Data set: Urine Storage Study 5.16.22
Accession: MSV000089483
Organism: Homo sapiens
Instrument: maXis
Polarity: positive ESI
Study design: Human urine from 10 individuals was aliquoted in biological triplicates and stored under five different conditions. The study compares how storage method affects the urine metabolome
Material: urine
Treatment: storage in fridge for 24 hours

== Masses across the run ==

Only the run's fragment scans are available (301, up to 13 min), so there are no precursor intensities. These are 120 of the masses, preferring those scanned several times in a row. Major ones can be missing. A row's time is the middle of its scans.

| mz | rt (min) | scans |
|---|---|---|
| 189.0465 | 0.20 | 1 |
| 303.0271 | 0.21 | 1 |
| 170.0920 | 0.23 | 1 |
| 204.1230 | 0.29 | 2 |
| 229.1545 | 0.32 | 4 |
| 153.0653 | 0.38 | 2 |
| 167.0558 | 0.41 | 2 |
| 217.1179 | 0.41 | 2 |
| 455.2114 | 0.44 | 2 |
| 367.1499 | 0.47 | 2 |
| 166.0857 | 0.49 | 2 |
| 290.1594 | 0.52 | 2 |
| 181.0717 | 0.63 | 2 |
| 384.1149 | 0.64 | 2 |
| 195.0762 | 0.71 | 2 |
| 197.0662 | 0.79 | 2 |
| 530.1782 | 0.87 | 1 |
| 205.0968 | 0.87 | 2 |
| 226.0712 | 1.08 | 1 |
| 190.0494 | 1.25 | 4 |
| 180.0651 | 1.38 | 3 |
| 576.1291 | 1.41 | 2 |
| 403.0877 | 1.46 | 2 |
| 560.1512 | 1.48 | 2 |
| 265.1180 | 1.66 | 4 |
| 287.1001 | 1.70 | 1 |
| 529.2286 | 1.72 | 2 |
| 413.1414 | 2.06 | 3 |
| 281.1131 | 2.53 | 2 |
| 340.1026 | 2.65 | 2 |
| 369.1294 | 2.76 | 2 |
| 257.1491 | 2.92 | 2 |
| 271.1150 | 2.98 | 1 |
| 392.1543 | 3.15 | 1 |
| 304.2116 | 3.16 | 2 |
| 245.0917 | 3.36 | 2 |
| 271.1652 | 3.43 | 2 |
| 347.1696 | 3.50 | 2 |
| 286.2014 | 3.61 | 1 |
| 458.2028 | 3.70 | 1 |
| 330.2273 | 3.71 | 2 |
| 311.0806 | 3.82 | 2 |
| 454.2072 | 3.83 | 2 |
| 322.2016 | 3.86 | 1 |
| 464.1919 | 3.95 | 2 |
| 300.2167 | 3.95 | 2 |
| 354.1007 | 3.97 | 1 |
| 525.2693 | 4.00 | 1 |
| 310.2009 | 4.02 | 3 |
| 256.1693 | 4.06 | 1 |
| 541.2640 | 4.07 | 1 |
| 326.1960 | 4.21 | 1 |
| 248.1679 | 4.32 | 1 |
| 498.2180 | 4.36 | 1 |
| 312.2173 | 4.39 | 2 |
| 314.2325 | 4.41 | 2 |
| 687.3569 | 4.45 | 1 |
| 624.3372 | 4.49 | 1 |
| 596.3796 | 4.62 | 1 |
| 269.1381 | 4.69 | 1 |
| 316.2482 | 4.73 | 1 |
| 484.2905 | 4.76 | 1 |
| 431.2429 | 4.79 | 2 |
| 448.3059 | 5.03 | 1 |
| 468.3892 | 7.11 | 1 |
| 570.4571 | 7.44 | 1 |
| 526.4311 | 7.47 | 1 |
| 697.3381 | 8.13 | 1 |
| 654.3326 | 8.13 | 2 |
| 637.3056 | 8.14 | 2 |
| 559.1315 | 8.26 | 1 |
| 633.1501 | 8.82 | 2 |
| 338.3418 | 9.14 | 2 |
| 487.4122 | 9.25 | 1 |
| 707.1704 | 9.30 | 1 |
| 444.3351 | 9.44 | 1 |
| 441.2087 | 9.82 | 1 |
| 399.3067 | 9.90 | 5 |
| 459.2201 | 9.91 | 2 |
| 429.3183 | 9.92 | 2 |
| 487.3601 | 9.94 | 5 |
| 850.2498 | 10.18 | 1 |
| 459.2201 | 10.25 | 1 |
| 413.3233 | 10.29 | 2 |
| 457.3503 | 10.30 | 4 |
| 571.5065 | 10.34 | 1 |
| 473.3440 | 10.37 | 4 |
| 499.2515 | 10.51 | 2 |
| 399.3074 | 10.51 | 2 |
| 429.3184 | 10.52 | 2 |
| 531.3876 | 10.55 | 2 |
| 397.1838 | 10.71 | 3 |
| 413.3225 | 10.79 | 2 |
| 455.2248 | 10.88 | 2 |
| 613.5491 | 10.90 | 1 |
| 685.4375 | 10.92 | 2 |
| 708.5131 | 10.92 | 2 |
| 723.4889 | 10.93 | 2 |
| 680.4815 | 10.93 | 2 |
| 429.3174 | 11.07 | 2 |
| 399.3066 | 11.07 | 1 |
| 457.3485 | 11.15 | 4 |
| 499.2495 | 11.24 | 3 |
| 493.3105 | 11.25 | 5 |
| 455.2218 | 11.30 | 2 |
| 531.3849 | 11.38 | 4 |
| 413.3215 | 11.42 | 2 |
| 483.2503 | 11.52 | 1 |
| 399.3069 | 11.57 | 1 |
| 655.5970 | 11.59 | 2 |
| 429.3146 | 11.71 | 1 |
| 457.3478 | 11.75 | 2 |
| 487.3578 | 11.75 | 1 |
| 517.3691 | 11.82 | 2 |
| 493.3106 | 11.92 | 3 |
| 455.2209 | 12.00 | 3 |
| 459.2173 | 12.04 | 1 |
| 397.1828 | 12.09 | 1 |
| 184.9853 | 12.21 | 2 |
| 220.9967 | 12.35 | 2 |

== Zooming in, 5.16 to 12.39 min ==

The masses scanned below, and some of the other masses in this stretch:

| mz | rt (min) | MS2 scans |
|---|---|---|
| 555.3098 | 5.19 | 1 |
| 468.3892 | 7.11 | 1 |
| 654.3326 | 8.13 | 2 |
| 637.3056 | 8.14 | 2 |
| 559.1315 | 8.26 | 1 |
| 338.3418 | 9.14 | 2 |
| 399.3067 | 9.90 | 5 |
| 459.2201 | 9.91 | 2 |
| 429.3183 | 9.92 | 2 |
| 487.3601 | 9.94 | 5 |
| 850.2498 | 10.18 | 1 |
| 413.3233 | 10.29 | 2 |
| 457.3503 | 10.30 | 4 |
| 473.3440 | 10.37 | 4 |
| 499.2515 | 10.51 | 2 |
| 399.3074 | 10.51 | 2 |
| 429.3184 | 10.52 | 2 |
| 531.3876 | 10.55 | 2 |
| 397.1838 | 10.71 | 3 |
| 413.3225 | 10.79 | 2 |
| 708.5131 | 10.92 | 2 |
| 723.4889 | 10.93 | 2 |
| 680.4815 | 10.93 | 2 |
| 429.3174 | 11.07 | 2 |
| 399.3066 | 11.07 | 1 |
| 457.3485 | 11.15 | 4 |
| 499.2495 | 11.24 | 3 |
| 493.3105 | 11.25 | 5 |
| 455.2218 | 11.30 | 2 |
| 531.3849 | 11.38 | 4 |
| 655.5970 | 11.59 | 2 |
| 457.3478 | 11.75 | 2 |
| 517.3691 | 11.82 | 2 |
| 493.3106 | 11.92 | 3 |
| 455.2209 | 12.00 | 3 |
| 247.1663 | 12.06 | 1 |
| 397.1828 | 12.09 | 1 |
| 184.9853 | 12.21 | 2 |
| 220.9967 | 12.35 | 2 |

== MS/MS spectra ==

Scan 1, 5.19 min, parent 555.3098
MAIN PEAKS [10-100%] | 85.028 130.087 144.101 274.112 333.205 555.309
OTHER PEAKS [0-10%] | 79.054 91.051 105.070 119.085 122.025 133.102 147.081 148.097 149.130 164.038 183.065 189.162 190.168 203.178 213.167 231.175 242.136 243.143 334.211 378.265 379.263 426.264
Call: Mass differences fit C5H7NO3 to 426.264. Fragments with one fitting formula: 130.087 C6H12NO2+, 119.085 C9H11+, 105.070 C8H9+, 85.028 C4H5O2+, 79.054 C6H7+.

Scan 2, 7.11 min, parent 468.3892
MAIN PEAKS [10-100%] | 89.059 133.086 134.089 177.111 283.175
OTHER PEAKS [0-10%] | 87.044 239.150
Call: Likely formula C24H50O7 ([M+NH4]+, ion C24H54NO7+). (p = 0.88). Likely class: Organooxygen compounds.
Ranked candidates for C24H50O7 [M+NH4]+:
Hexaethylene glycol monododecyl ether, CCCCCCCCCCCCOCCOCCOCCOCCOCCOCCO 0.15
CCCCCCCCCCC(C)OCCOCCOCCOCCOCCOCCO (in silico) 0.05
CCCCCCCC(CCCC)OCCOCCOCCOCCOCCOCCO 0.04
none of these 0.76
Annotated peaks:
87.044 C4H7O2+
283.175 C12H27O7+

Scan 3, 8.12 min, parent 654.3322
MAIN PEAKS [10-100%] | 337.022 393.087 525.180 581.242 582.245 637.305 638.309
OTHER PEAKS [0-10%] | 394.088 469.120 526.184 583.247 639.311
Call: Best ion formula, uncertain: C33H54NO8P2+. The call may need more than this one scan. (p = 0.61).
Ranked candidates for C33H50O8P2 [M+NH4]+:
CC(C)(C)c1ccc(OP2(=O)OCC3(CO2)COP(=O)(Oc2ccc(C(C)(C)C)cc2C(C)(C)C)OC3)c(C(C)(C)C)c1 0.30
none of these 0.70
Annotated peaks:
337.022 C11H15O8P2+
393.087 C18H21NO5P2+•
525.180 C25H35O8P2+
581.242 C29H43O8P2+ loss of C4H11N
637.305 C33H51O8P2+ loss of NH3

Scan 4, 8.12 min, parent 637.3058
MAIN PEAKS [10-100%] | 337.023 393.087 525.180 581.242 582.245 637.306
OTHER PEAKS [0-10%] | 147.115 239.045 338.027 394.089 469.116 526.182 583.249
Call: Best ion formula, uncertain: C33H51O8P2+. (p = 0.58).
Ranked candidates for C33H50O8P2 [M+H]+:
CC(C)(C)c1ccc(OP2(=O)OCC3(CO2)COP(=O)(Oc2ccc(C(C)(C)C)cc2C(C)(C)C)OC3)c(C(C)(C)C)c1 0.47
none of these 0.53
Annotated peaks:
147.115 C11H15+
239.045 C11H12O4P+
393.087 C15H23O8P2+
469.116 C21H27O8P2+
525.180 C25H35O8P2+
581.242 C29H43O8P2+ loss of C4H8
637.306 precursor

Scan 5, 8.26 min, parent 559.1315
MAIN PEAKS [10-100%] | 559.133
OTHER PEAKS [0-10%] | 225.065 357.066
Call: Likely siloxane background ion. This scan alone may not settle the call. (p = 0.93)

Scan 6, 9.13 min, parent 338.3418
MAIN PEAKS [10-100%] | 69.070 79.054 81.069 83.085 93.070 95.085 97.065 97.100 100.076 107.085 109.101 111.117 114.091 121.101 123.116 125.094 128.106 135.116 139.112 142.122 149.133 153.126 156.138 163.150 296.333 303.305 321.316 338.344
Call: Mass differences fit NH3 to 321.316, H2O + NH3 to 303.305. Formula candidates: C22H44NO+ 0.88. If right, neutral C22H43NO, [M+H]+. Under C22H44NO+: fragment formulas: 156.138 C9H18NO+, 153.126 C10H17O+, 149.133 C11H17+, 142.122 C8H16NO+, 139.112 C9H15O+, 135.116 C10H15+, 128.106 C7H14NO+, 123.116 C9H15+, 121.101 C9H13+, 114.091 C6H12NO+, 111.117 C8H15+, 109.101 C8H13+, 107.085 C8H11+, 100.076 C5H10NO+, 97.100 C7H13+, 97.065 C6H9O+, 95.085 C7H11+, 93.070 C7H9+, 83.085 C6H11+, 81.069 C6H9+, 79.054 C6H7+, 69.070 C5H9+.

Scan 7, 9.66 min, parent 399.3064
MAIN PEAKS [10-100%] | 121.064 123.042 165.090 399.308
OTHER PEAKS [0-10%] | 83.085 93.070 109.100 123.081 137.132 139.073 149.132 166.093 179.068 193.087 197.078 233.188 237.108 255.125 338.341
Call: Fragments with one fitting formula: 149.132 C11H17+, 137.132 C10H17+, 109.100 C8H13+, 93.070 C7H9+, 83.085 C6H11+.

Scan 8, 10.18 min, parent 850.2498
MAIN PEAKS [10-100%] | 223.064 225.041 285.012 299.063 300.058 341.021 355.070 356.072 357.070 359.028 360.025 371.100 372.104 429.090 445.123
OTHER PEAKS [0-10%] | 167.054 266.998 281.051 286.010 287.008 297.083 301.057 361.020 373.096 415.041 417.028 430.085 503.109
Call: Likely siloxane background ion. (p = 0.95)

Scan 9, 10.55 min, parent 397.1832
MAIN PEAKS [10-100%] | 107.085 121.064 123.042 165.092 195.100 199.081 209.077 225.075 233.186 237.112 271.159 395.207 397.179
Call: Best ion formula, uncertain: C18H30NaO8+. This scan alone may not settle the call. (p = 0.66).
Annotated peaks:
107.085 C8H11+
121.064 C8H9O+
123.042 C5H8NaO2+
209.077 C9H14NaO4+
225.075 C11H13O5+
233.186 C14H26NaO+
237.112 C13H17O4+
397.179 precursor

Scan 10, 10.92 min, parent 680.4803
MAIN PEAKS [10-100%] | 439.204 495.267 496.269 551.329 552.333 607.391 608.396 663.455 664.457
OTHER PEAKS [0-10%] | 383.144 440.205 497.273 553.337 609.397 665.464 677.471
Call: Best ion formula, uncertain: C42H67NO4P+.

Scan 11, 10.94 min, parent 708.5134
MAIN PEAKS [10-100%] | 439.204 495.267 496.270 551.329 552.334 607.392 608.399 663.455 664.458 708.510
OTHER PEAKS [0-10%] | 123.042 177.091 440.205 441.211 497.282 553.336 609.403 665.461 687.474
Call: Mass differences fit C2H7N to 663.455. Formula candidates: C51H66NO+ 0.32.

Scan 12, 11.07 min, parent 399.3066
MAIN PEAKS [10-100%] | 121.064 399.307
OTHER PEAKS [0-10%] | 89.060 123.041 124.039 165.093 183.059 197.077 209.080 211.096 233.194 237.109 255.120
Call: Fragments with one fitting formula: 124.039 C6H6NO2+, 89.060 C4H9O2+.

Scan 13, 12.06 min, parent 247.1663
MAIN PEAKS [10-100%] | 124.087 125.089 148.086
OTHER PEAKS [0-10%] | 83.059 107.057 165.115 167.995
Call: Best ion formula, uncertain: C12H19N6+. (p = 0.74).
Annotated peaks:
83.059 C4H7N2+
124.087 C6H10N3+
148.086 C8H10N3+ loss of C4H9N3

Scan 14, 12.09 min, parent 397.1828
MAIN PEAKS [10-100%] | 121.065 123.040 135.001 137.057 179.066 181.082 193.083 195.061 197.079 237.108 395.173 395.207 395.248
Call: Likely formula C18H30O8 ([M+Na]+, ion C18H30NaO8+). This scan alone may not settle the call. (p = 0.91).
Annotated peaks:
121.065 C8H9O+
137.057 C6H10NaO2+
179.066 C8H12NaO3+
181.082 C8H14NaO3+
193.083 C9H14NaO3+
195.061 C8H12NaO4+
197.079 C10H13O4+
237.108 C11H18NaO4+

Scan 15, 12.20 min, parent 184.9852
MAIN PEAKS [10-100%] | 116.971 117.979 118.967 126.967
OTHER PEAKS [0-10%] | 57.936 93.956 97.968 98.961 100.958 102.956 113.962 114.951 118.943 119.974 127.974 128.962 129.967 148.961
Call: Likely inorganic or metal-containing ion. (p = 0.80)

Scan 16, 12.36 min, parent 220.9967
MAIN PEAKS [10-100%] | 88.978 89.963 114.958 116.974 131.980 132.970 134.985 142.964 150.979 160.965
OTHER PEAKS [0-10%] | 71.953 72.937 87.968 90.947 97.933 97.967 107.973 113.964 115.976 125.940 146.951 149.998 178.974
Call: Likely inorganic or metal-containing ion. (p = 0.80)

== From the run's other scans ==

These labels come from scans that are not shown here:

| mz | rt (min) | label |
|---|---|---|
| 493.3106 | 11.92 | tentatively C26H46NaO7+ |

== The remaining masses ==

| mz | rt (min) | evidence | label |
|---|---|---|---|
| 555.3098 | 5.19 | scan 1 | unknown |
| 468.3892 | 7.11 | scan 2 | probably C24H50O7 [M+NH4]+ |
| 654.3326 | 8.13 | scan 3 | tentatively C33H54NO8P2+ |
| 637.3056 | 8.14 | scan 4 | tentatively C33H51O8P2+ |
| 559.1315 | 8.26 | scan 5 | probably a siloxane background ion |
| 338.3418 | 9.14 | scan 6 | unknown |
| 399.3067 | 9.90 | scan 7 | unknown |
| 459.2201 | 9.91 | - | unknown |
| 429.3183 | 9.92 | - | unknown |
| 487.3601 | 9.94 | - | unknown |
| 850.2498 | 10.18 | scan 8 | probably a siloxane background ion |
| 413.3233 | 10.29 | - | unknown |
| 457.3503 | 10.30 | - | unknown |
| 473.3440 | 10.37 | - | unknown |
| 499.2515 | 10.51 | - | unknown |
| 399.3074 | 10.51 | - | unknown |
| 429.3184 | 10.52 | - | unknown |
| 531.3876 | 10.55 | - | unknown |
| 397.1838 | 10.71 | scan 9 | tentatively C18H30NaO8+ |
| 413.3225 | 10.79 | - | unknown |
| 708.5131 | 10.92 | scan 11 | unknown |
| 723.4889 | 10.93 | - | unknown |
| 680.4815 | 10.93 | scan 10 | tentatively C42H67NO4P+ |
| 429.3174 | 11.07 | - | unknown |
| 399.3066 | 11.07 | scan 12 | unknown |
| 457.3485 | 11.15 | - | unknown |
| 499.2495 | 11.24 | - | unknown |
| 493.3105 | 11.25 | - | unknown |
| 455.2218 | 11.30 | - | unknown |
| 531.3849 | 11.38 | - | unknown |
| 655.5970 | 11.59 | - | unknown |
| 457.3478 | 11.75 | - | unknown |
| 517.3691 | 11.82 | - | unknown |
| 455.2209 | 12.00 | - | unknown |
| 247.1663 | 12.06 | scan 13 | tentatively C12H19N6+ |
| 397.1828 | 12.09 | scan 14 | probably C18H30O8 [M+Na]+ |
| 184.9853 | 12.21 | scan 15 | probably an inorganic or metal-containing ion |
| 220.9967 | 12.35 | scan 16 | probably an inorganic or metal-containing ion |